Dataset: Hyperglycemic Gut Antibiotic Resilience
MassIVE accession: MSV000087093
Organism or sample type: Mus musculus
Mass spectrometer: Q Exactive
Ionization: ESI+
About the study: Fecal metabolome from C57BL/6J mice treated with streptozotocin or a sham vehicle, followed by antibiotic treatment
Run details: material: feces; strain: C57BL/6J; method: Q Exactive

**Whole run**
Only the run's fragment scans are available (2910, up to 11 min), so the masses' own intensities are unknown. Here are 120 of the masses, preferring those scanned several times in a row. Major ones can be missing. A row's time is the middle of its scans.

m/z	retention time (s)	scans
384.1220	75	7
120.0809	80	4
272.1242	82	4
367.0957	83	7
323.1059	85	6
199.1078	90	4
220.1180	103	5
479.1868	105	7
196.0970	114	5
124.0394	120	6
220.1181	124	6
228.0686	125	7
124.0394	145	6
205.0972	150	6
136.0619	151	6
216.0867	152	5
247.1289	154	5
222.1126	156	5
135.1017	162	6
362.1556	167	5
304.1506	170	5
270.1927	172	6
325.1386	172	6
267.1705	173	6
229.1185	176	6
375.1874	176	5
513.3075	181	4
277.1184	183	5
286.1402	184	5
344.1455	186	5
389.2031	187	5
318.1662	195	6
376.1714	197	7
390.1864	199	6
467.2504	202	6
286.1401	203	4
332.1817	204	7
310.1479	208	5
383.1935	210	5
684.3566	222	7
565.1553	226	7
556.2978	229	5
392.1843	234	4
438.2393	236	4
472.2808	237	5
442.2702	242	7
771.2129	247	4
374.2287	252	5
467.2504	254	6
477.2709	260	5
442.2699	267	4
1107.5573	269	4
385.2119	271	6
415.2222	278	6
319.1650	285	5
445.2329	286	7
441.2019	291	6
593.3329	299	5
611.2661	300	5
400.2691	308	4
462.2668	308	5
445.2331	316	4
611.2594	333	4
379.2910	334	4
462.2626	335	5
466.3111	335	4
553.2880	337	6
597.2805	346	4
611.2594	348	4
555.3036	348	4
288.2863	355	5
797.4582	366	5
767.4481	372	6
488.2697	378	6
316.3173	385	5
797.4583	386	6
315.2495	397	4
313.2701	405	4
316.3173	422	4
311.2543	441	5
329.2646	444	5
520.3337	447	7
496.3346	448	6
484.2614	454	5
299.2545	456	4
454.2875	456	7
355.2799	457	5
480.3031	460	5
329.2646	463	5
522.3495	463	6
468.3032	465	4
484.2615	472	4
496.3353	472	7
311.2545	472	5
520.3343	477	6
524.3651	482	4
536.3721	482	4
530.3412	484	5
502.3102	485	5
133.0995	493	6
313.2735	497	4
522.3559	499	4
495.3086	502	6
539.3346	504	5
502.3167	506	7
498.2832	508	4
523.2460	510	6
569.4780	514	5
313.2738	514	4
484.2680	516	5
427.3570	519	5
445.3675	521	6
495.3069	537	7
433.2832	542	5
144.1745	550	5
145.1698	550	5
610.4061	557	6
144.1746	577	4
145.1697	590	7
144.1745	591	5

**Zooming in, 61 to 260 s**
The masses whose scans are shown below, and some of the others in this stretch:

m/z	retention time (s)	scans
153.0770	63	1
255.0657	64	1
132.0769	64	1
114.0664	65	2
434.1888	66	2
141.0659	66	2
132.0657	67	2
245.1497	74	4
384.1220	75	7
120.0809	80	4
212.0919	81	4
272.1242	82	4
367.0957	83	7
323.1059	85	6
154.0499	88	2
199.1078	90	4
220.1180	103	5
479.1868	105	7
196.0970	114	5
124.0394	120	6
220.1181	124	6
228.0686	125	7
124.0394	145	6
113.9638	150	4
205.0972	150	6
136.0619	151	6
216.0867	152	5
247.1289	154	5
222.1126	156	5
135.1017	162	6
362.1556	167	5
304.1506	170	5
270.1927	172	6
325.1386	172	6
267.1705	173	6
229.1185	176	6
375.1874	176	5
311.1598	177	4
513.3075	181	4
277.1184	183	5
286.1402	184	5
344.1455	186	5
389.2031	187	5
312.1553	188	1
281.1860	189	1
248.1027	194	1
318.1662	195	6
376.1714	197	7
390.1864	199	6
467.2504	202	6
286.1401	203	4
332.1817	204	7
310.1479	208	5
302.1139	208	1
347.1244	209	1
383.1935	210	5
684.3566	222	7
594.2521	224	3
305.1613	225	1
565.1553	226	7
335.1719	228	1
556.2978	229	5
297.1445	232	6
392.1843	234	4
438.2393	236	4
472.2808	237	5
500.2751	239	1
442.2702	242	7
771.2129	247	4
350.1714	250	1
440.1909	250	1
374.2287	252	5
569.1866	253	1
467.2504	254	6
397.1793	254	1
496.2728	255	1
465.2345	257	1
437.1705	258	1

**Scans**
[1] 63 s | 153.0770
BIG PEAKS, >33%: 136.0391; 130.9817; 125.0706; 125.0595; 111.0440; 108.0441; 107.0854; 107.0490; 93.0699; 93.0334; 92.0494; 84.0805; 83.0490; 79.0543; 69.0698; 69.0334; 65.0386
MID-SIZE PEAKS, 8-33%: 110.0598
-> Best ion formula, uncertain: C6H9N4O+. This scan alone may not settle the call.

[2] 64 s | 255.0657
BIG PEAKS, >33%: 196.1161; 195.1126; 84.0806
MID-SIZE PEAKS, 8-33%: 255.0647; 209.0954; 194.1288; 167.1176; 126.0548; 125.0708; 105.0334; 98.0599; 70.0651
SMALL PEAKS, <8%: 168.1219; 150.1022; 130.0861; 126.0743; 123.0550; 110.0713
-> By mass alone: 130.0861 C6H12NO2+, 126.0548 C6H8NO2+, 125.0708 C6H9N2O+, 98.0599 C5H8NO+, 84.0806 C5H10N+, 70.0651 C4H8N+. Possible markers: 84.0806 (lysine or pipecolate immonium), 70.0651 (proline immonium). No confident formula. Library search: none.

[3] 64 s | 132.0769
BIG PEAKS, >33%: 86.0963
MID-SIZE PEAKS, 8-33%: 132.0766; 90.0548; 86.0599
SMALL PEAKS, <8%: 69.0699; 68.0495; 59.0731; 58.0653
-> The ion is C4H10N3O2+. Some main peaks are unassigned, so the spectrum may be mixed.

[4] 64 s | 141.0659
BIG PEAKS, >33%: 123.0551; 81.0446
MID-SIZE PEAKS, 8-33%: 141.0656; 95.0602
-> Tentatively imidazole propionate, O=C(O)CCc1c[nH]cn1 (C6H8N2O2, [M+H]+). Confidence 0.53. Likely class: Azoles.
Candidates for C6H8N2O2 [M+H]+, with the chance of each:
0.53 imidazole propionate, O=C(O)CCc1c[nH]cn1
0.05 2-(1,2-dihydropyrazin-2-yl)acetic acid, O=C(O)CC1C=NC=CN1
0.42 other
Peak assignments:
141.0656 C6H9N2O2+ precursor
123.0551 C6H7N2O+
95.0602 C5H7N2+
81.0446 C4H5N2+

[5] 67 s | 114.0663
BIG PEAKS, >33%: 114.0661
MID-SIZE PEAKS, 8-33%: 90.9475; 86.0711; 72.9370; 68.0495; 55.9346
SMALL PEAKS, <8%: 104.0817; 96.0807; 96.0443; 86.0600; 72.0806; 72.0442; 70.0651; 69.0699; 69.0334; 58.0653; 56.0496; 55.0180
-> Best ion formula, uncertain: C4H8N3O+.

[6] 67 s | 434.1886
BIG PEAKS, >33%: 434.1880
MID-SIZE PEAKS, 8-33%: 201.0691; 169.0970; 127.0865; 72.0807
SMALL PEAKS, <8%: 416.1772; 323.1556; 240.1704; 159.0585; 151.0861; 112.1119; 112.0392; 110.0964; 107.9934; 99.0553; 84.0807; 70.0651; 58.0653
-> Ion C17H32N5O4S2+, likely [M+H]+ of C17H31N5O4S2; structure open. Confidence 0.85. Likely class: Carboxylic acids and derivatives.
Peak assignments:
434.1880 C17H32N5O4S2+ precursor
416.1772 C17H30N5O3S2+
323.1556 C12H27N4O2S2+
240.1704 C12H22N3O2+
169.0970 C8H13N2O2+
159.0585 C6H11N2OS+
151.0861 C8H11N2O+
127.0865 C6H11N2O+
112.1119 C7H14N+
112.0392 C5H6NO2+
110.0964 C7H12N+
107.9934 C2H6NS2+
99.0553 C4H7N2O+
84.0807 C5H10N+
72.0807 C4H10N+
70.0651 C4H8N+
58.0653 C3H8N+

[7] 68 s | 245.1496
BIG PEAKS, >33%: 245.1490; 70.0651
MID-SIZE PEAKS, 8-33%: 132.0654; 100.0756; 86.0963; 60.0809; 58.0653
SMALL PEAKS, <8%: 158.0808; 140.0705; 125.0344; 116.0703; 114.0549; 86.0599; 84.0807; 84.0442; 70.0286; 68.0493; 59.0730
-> Ion C11H21N2O4+, likely [M+H]+ of C11H20N2O4; structure open. Confidence 0.78. Likely class: Carboxylic acids and derivatives.
Candidates for C11H20N2O4 [M+H]+, with the chance of each:
0.10 isoleucyl-hydroxyproline, CCC(C)C(N)C(=O)N1CC(O)CC1C(=O)O
0.09 CC(C)CC(N)C(=O)N1CC(O)CC1C(=O)O
0.81 other
Peak assignments:
245.1490 C11H21N2O4+ precursor
158.0808 C7H12NO3+
140.0705 C7H10NO2+
132.0654 C5H10NO3+
125.0344 C5H5N2O2+
116.0703 C5H10NO2+
114.0549 C5H8NO2+
100.0756 C5H10NO+
86.0963 C5H12N+
86.0599 C4H8NO+
84.0807 C5H10N+
84.0442 C4H6NO+
70.0651 C4H8N+
70.0286 C3H4NO+
68.0493 C4H6N+
60.0809 C3H10N+
58.0653 C3H8N+

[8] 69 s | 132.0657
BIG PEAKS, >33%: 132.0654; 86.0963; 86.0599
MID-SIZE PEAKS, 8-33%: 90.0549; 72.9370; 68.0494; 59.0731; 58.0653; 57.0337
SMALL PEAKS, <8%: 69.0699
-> Ion C5H10NO3+, likely [M+H]+ of C5H9NO3; structure open. Confidence 0.92. Likely class: Carboxylic acids and derivatives.
Candidates for C5H9NO3 [M+H]+, with the chance of each:
0.46 N-acetylalanine, CC(=O)NC(C)C(=O)O
0.03 N-Acetyl-beta-alanine, CC(=O)NCCC(=O)O
0.51 other
Peak assignments:
132.0654 C5H10NO3+ precursor
90.0549 C3H8NO2+
86.0599 C4H8NO+
68.0494 C4H6N+
58.0653 C3H8N+
57.0337 C3H5O+

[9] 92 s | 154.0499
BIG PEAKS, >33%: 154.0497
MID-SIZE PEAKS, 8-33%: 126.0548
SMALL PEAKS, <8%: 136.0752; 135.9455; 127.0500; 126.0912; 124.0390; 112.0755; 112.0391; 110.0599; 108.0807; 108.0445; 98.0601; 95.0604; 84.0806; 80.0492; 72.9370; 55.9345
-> Ion C7H8NO3+, likely [M+H]+ of C7H7NO3; structure open. Confidence 0.81.
Peak assignments:
154.0497 C7H8NO3+ precursor
126.0548 C6H8NO2+
124.0390 C6H6NO2+
112.0391 C5H6NO2+
110.0599 C6H8NO+
108.0445 C6H6NO+
98.0601 C5H8NO+
80.0492 C5H6N+

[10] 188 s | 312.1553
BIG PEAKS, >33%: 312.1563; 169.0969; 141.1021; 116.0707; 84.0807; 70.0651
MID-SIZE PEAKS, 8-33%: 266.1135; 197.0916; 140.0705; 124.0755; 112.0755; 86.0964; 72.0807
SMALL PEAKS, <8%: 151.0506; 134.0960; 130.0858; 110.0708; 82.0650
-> Ion C14H22N3O5+, likely [M+H]+ of C14H21N3O5; structure open. Confidence 0.84.
Peak assignments:
312.1563 C14H22N3O5+ precursor
266.1135 C12H16N3O4+
197.0916 C9H13N2O3+
169.0969 C8H13N2O2+
151.0506 C7H7N2O2+
141.1021 C7H13N2O+
140.0705 C7H10NO2+
134.0960 C9H12N+
130.0858 C6H12NO2+
124.0755 C7H10NO+
116.0707 C5H10NO2+
112.0755 C6H10NO+
110.0708 C5H8N3+
86.0964 C5H12N+
84.0807 C5H10N+
82.0650 C5H8N+
72.0807 C4H10N+
70.0651 C4H8N+

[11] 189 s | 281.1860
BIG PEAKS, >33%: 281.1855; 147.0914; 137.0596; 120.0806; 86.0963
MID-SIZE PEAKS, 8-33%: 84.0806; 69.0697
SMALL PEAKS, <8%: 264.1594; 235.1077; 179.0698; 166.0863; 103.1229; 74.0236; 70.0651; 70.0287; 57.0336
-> Ion C15H25N2O3+, likely [M+H]+ of C15H24N2O3; structure open. Confidence 0.89.
Candidates for C15H24N2O3 [M+H]+, with the chance of each:
0.15 COc1cc(CCC(=O)NCCCCCN)ccc1O (in silico)
0.85 other
Peak assignments:
281.1855 C15H25N2O3+ precursor
264.1594 C15H22NO3+
179.0698 C10H11O3+
166.0863 C9H12NO2+
147.0914 C9H11N2+
137.0596 C8H9O2+
120.0806 C8H10N+
103.1229 C5H15N2+
86.0963 C5H12N+
84.0806 C5H10N+
74.0236 C2H4NO2+
70.0651 C4H8N+
70.0287 C3H4NO+
69.0697 C5H9+
57.0336 C3H5O+

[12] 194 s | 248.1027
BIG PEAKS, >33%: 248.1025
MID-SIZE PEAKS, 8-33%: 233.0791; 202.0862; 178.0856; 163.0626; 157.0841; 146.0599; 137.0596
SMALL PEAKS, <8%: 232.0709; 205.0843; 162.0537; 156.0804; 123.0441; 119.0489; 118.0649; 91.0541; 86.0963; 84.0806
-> Ion C12H14N3O3+, likely [M+H]+ of C12H13N3O3; structure open. Confidence 0.97.
Candidates for C12H13N3O3 [M+H]+, with the chance of each:
0.10 COc1cc(C=C2C(=O)N=C(N)N2C)ccc1O
0.90 other
Peak assignments:
248.1025 C12H14N3O3+ precursor
233.0791 C11H11N3O3+•
232.0709 C11H10N3O3+
205.0843 C10H11N3O2+•
178.0856 C10H12NO2+
163.0626 C9H9NO2+•
156.0804 C11H10N+
146.0599 C9H8NO+
137.0596 C8H9O2+
123.0441 C7H7O2+
119.0489 C8H7O+
118.0649 C8H8N+
91.0541 C7H7+
84.0806 C5H10N+

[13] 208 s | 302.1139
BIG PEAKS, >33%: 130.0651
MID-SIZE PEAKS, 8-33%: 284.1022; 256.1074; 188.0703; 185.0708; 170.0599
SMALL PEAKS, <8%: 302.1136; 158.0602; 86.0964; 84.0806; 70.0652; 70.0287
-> Best ion formula, uncertain: C15H16N3O4+. This ion alone may not settle the call. Confidence 0.75.
Peak assignments:
302.1136 C15H16N3O4+ precursor
284.1022 C15H14N3O3+
256.1074 C14H14N3O2+
188.0703 C11H10NO2+
185.0708 C11H9N2O+
170.0599 C11H8NO+
158.0602 C10H8NO+
130.0651 C9H8N+
84.0806 C5H10N+
70.0652 C4H8N+
70.0287 C3H4NO+

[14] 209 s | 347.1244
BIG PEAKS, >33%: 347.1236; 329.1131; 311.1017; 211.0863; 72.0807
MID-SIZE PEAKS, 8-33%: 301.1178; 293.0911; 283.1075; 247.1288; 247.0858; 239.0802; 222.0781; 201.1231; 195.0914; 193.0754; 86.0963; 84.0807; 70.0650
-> Ion C17H19N2O6+, likely [M+H]+ of C17H18N2O6; structure open. Confidence 0.87.
Candidates for C17H18N2O6 [M+H]+, with the chance of each:
0.18 O=C(O)c1cc2c([nH]c3ccccc32)c(C(O)CC(O)C(O)CO)n1 (in silico)
0.82 other
Peak assignments:
347.1236 C17H19N2O6+ precursor
329.1131 C17H17N2O5+
311.1017 C17H15N2O4+
301.1178 C16H17N2O4+
293.0911 C17H13N2O3+
283.1075 C16H15N2O3+
247.0858 C16H11N2O+
239.0802 C14H11N2O2+
222.0781 C14H10N2O+•
211.0863 C13H11N2O+
195.0914 C13H11N2+
193.0754 C13H9N2+
86.0963 C5H12N+
84.0807 C5H10N+
72.0807 C4H10N+
70.0650 C4H8N+

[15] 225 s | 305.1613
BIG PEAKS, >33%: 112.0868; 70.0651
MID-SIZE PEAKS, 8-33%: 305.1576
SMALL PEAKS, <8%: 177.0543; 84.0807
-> Best ion formula, uncertain: C15H21N4O3+. Confidence 0.54.
Candidates for C15H20N4O3 [M+H]+, with the chance of each:
0.13 COc1cc(C=CC(=O)NC2CCCN2C(=N)N)ccc1O (in silico)
0.87 other
Peak assignments:
305.1576 C15H21N4O3+ precursor
177.0543 C10H9O3+
112.0868 C5H10N3+
84.0807 C5H10N+
70.0651 C4H8N+

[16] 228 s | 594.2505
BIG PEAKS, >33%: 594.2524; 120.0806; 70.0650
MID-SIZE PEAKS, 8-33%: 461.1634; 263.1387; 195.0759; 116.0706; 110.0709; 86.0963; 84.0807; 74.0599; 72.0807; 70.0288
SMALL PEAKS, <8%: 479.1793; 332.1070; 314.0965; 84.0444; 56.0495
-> Candidate ion formulas, none certain: C24H40N3O14+ 0.72. The first would be C24H39N3O14 as [M+H]+. Under C24H40N3O14+: assigned ions: 332.1070 C12H18N3O8+, 263.1387 C14H19N2O3+, 195.0759 C9H11N2O3+, 120.0806 C8H10N+, 116.0706 C5H10NO2+, 110.0709 C5H8N3+, 86.0963 C5H12N+, 84.0807 C5H10N+, 84.0444 C4H6NO+, 74.0599 C3H8NO+, 72.0807 C4H10N+, 70.0650 C4H8N+, 70.0288 C3H4NO+, 56.0495 C3H6N+. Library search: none.

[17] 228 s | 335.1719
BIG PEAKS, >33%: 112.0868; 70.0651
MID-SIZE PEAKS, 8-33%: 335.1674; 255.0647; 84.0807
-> Best ion formula, uncertain: C16H23N4O4+. Confidence 0.66.
Peak assignments:
335.1674 C16H23N4O4+ precursor
112.0868 C5H10N3+
84.0807 C5H10N+
70.0651 C4H8N+

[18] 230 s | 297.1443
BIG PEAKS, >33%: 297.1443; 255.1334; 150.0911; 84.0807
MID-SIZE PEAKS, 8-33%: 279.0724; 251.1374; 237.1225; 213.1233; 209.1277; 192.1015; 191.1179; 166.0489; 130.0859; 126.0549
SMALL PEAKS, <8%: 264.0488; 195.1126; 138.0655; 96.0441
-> Ion C14H21N2O5+, likely [M+H]+ of C14H20N2O5; structure open. Confidence 0.77. Likely class: Carboxylic acids and derivatives.
Peak assignments:
297.1443 C14H21N2O5+ precursor
255.1334 C12H19N2O4+
237.1225 C12H17N2O3+
213.1233 C10H17N2O3+
209.1277 C11H17N2O2+
195.1126 C10H15N2O2+
192.1015 C11H14NO2+
191.1179 C11H15N2O+
166.0489 C8H8NO3+
150.0911 C9H12NO+
130.0859 C6H12NO2+
126.0549 C6H8NO2+
96.0441 C5H6NO+
84.0807 C5H10N+

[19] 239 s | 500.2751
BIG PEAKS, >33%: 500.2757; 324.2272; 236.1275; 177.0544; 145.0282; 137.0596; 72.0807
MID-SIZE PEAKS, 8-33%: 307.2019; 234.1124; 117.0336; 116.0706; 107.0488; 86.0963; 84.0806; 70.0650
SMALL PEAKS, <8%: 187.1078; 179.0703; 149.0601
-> Ion C27H38N3O6+, likely [M+H]+ of C27H37N3O6; structure open. Confidence 0.98.
Candidates for C27H37N3O6 [M+H]+, with the chance of each:
0.07 COc1cc(C=CC(=O)NCCCCNCCCNC(=O)CCc2ccc(O)c(OC)c2)ccc1O (in silico)
0.04 COc1cc(C=CC(=O)N(CCCCN)CCCNC(=O)CCc2ccc(O)c(OC)c2)ccc1O (in silico)
0.89 other
Peak assignments:
500.2757 C27H38N3O6+ precursor
324.2272 C17H30N3O3+
307.2019 C17H27N2O3+
236.1275 C13H18NO3+
234.1124 C13H16NO3+
187.1078 C8H15N2O3+
179.0703 C10H11O3+
177.0544 C10H9O3+
149.0601 C9H9O2+
145.0282 C9H5O2+
137.0596 C8H9O2+
117.0336 C8H5O+
116.0706 C5H10NO2+
107.0488 C7H7O+
86.0963 C5H12N+
84.0806 C5H10N+
72.0807 C4H10N+
70.0650 C4H8N+

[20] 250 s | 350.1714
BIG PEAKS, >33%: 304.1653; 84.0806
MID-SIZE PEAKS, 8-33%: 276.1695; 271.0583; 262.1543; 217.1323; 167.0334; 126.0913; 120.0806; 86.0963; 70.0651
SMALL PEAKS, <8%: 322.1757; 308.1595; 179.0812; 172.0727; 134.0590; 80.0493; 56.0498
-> The ion is C17H24N3O5+. Confidence 0.94. Likely class: Carboxylic acids and derivatives.
Peak assignments:
322.1757 C16H24N3O4+
308.1595 C15H22N3O4+
304.1653 C16H22N3O3+
276.1695 C15H22N3O2+
262.1543 C14H20N3O2+
217.1323 C13H17N2O+
179.0812 C9H11N2O2+
167.0334 C8H7O4+
134.0590 C8H8NO+
126.0913 C7H12NO+
120.0806 C8H10N+
86.0963 C5H12N+
84.0806 C5H10N+
80.0493 C5H6N+
70.0651 C4H8N+
56.0498 C3H6N+

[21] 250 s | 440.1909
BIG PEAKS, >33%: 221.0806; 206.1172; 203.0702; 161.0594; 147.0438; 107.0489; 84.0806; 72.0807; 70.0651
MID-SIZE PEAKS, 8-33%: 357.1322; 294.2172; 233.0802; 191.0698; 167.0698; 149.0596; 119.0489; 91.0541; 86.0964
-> The ion is C21H30NO9+. Confidence 0.99.
Peak assignments:
357.1322 C20H21O6+
294.2172 C18H30O3+•
233.0802 C13H13O4+
221.0806 C12H13O4+
206.1172 C12H16NO2+
203.0702 C12H11O3+
191.0698 C11H11O3+
167.0698 C9H11O3+
161.0594 C10H9O2+
149.0596 C9H9O2+
147.0438 C9H7O2+
119.0489 C8H7O+
107.0489 C7H7O+
91.0541 C7H7+

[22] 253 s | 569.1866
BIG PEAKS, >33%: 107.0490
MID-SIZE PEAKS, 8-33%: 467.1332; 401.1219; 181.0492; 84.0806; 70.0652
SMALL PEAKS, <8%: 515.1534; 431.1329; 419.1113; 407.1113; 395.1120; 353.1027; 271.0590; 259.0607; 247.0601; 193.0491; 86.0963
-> By mass alone: 107.0490 C7H7O+, 86.0963 C5H12N+, 84.0806 C5H10N+, 70.0652 C4H8N+. No confident formula. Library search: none.

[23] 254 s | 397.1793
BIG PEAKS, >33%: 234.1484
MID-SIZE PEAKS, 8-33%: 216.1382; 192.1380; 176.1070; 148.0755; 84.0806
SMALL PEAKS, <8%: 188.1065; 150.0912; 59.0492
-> Best ion formula, uncertain: C19H29N2O5S+. Confidence 0.56.
Peak assignments:
234.1484 C14H20NO2+
216.1382 C14H18NO+
192.1380 C12H18NO+
188.1065 C12H14NO+
176.1070 C11H14NO+
150.0912 C9H12NO+
148.0755 C9H10NO+
84.0806 C5H10N+
59.0492 C3H7O+

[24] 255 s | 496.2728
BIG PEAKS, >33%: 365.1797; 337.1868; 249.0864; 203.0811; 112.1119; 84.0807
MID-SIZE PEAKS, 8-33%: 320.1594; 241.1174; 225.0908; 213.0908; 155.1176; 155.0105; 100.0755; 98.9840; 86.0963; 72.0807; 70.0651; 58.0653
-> Best ion formula, uncertain: C26H42NO6S+. The call may need more than this one scan. Confidence 0.72.
Candidates for C26H41NO6S [M+H]+, with the chance of each:
0.06 CC(=CCC(=O)NCCS(=O)(=O)O)C1CCC2C3C(=O)CC4CC(O)CCC4(C)C3CCC12C (in silico)
0.04 CC(CCC(=O)NCCS(=O)(=O)O)C1CCC2C3CCC4CC(O)CCC4(C)C3=CC(=O)C12C (in silico)
0.90 other
Peak assignments:
365.1797 C23H27NOS+•
337.1868 C18H27NO5+•
225.0908 C15H13O2+
213.0908 C14H13O2+
112.1119 C7H14N+
100.0755 C5H10NO+
86.0963 C5H12N+
84.0807 C5H10N+
72.0807 C4H10N+
70.0651 C4H8N+
58.0653 C3H8N+

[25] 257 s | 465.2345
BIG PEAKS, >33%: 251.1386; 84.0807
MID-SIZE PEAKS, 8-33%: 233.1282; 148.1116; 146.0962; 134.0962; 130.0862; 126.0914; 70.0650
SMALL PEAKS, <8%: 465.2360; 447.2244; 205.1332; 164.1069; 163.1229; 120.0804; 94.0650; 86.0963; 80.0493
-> Best ion formula, uncertain: C22H33N4O7+. This ion alone may not settle the call. Confidence 0.78.
Peak assignments:
465.2360 C22H33N4O7+ precursor
447.2244 C22H31N4O6+
251.1386 C13H19N2O3+
233.1282 C13H17N2O2+
205.1332 C12H17N2O+
164.1069 C10H14NO+
163.1229 C10H15N2+
148.1116 C10H14N+
146.0962 C10H12N+
134.0962 C9H12N+
130.0862 C6H12NO2+
126.0914 C7H12NO+
120.0804 C8H10N+
94.0650 C6H8N+
86.0963 C5H12N+
84.0807 C5H10N+
80.0493 C5H6N+
70.0650 C4H8N+

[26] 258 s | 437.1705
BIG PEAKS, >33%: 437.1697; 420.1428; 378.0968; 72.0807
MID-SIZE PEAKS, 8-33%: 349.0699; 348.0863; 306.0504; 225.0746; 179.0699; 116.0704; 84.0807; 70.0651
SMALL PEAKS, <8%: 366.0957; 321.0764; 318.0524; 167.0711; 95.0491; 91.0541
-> Ion C24H25N2O6+, likely [M+H]+ of C24H24N2O6; structure open. Confidence 0.87.
Peak assignments:
437.1697 C24H25N2O6+ precursor
420.1428 C24H22NO6+
378.0968 C21H16NO6+
366.0957 C20H16NO6+
349.0699 C20H13O6+
348.0863 C20H14NO5+
321.0764 C19H13O5+
306.0504 C18H10O5+•
225.0746 C11H13O5+
179.0699 C10H11O3+
116.0704 C5H10NO2+
95.0491 C6H7O+
91.0541 C7H7+
84.0807 C5H10N+
72.0807 C4H10N+
70.0651 C4H8N+

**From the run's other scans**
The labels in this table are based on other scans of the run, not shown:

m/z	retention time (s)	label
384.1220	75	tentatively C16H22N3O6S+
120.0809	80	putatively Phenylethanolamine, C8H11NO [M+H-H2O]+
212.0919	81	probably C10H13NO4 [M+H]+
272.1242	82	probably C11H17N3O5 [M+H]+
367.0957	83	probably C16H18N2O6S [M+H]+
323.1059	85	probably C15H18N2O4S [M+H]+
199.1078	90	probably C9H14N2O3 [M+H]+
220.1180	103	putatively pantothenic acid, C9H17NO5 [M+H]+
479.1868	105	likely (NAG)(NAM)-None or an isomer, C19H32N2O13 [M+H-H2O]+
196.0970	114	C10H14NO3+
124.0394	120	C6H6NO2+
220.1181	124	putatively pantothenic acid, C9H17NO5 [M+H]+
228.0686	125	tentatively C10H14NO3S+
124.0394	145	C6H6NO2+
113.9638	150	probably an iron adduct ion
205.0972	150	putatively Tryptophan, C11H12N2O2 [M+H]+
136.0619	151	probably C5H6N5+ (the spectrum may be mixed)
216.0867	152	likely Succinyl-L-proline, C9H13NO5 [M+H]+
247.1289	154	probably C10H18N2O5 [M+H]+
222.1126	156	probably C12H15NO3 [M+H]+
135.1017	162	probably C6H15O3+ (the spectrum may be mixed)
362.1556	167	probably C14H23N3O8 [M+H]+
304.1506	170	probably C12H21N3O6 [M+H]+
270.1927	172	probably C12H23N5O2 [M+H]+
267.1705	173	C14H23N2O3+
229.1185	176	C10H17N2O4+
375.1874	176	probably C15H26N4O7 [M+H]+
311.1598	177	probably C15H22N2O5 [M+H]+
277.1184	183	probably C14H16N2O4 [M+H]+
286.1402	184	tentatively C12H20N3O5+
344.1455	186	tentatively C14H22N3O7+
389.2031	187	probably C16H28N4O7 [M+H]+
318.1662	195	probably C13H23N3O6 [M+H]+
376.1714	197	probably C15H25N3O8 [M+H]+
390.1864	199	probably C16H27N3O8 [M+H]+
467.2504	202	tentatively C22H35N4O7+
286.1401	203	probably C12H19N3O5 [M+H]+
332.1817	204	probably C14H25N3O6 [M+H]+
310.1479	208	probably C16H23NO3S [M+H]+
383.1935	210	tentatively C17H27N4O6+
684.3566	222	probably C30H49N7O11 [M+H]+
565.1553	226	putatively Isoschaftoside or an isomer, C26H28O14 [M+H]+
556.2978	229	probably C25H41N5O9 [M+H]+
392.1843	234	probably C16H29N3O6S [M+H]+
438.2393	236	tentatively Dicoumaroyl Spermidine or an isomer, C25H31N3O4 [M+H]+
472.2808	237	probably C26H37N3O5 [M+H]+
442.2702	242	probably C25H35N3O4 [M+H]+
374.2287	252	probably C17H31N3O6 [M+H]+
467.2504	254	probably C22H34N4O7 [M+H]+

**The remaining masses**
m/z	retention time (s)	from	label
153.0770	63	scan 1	tentatively C6H9N4O+
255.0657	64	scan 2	unlabelled
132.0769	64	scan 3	probably C4H10N3O2+ (the spectrum may be mixed)
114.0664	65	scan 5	tentatively C4H8N3O+
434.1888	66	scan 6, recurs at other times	probably C17H31N5O4S2 [M+H]+ (perhaps background, or a peak's tail)
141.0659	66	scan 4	tentatively imidazole propionate, C6H8N2O2 [M+H]+
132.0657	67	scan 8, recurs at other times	probably C5H9NO3 [M+H]+ (perhaps background, or a peak's tail)
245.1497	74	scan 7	probably C11H20N2O4 [M+H]+
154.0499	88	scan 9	probably C7H7NO3 [M+H]+
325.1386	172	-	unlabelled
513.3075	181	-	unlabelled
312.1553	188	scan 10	probably C14H21N3O5 [M+H]+
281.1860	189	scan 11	probably C15H24N2O3 [M+H]+
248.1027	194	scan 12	probably C12H13N3O3 [M+H]+
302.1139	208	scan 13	tentatively C15H16N3O4+
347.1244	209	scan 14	probably C17H18N2O6 [M+H]+
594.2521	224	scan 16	unlabelled
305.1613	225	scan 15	tentatively C15H21N4O3+
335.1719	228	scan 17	tentatively C16H23N4O4+
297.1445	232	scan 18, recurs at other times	probably C14H20N2O5 [M+H]+ (perhaps background, or a peak's tail)
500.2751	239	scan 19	probably C27H37N3O6 [M+H]+
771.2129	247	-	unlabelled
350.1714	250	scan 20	C17H24N3O5+
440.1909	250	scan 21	C21H30NO9+
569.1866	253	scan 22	unlabelled
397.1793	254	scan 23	tentatively C19H29N2O5S+
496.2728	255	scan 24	tentatively C26H42NO6S+
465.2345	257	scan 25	tentatively C22H33N4O7+
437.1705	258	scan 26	probably C24H24N2O6 [M+H]+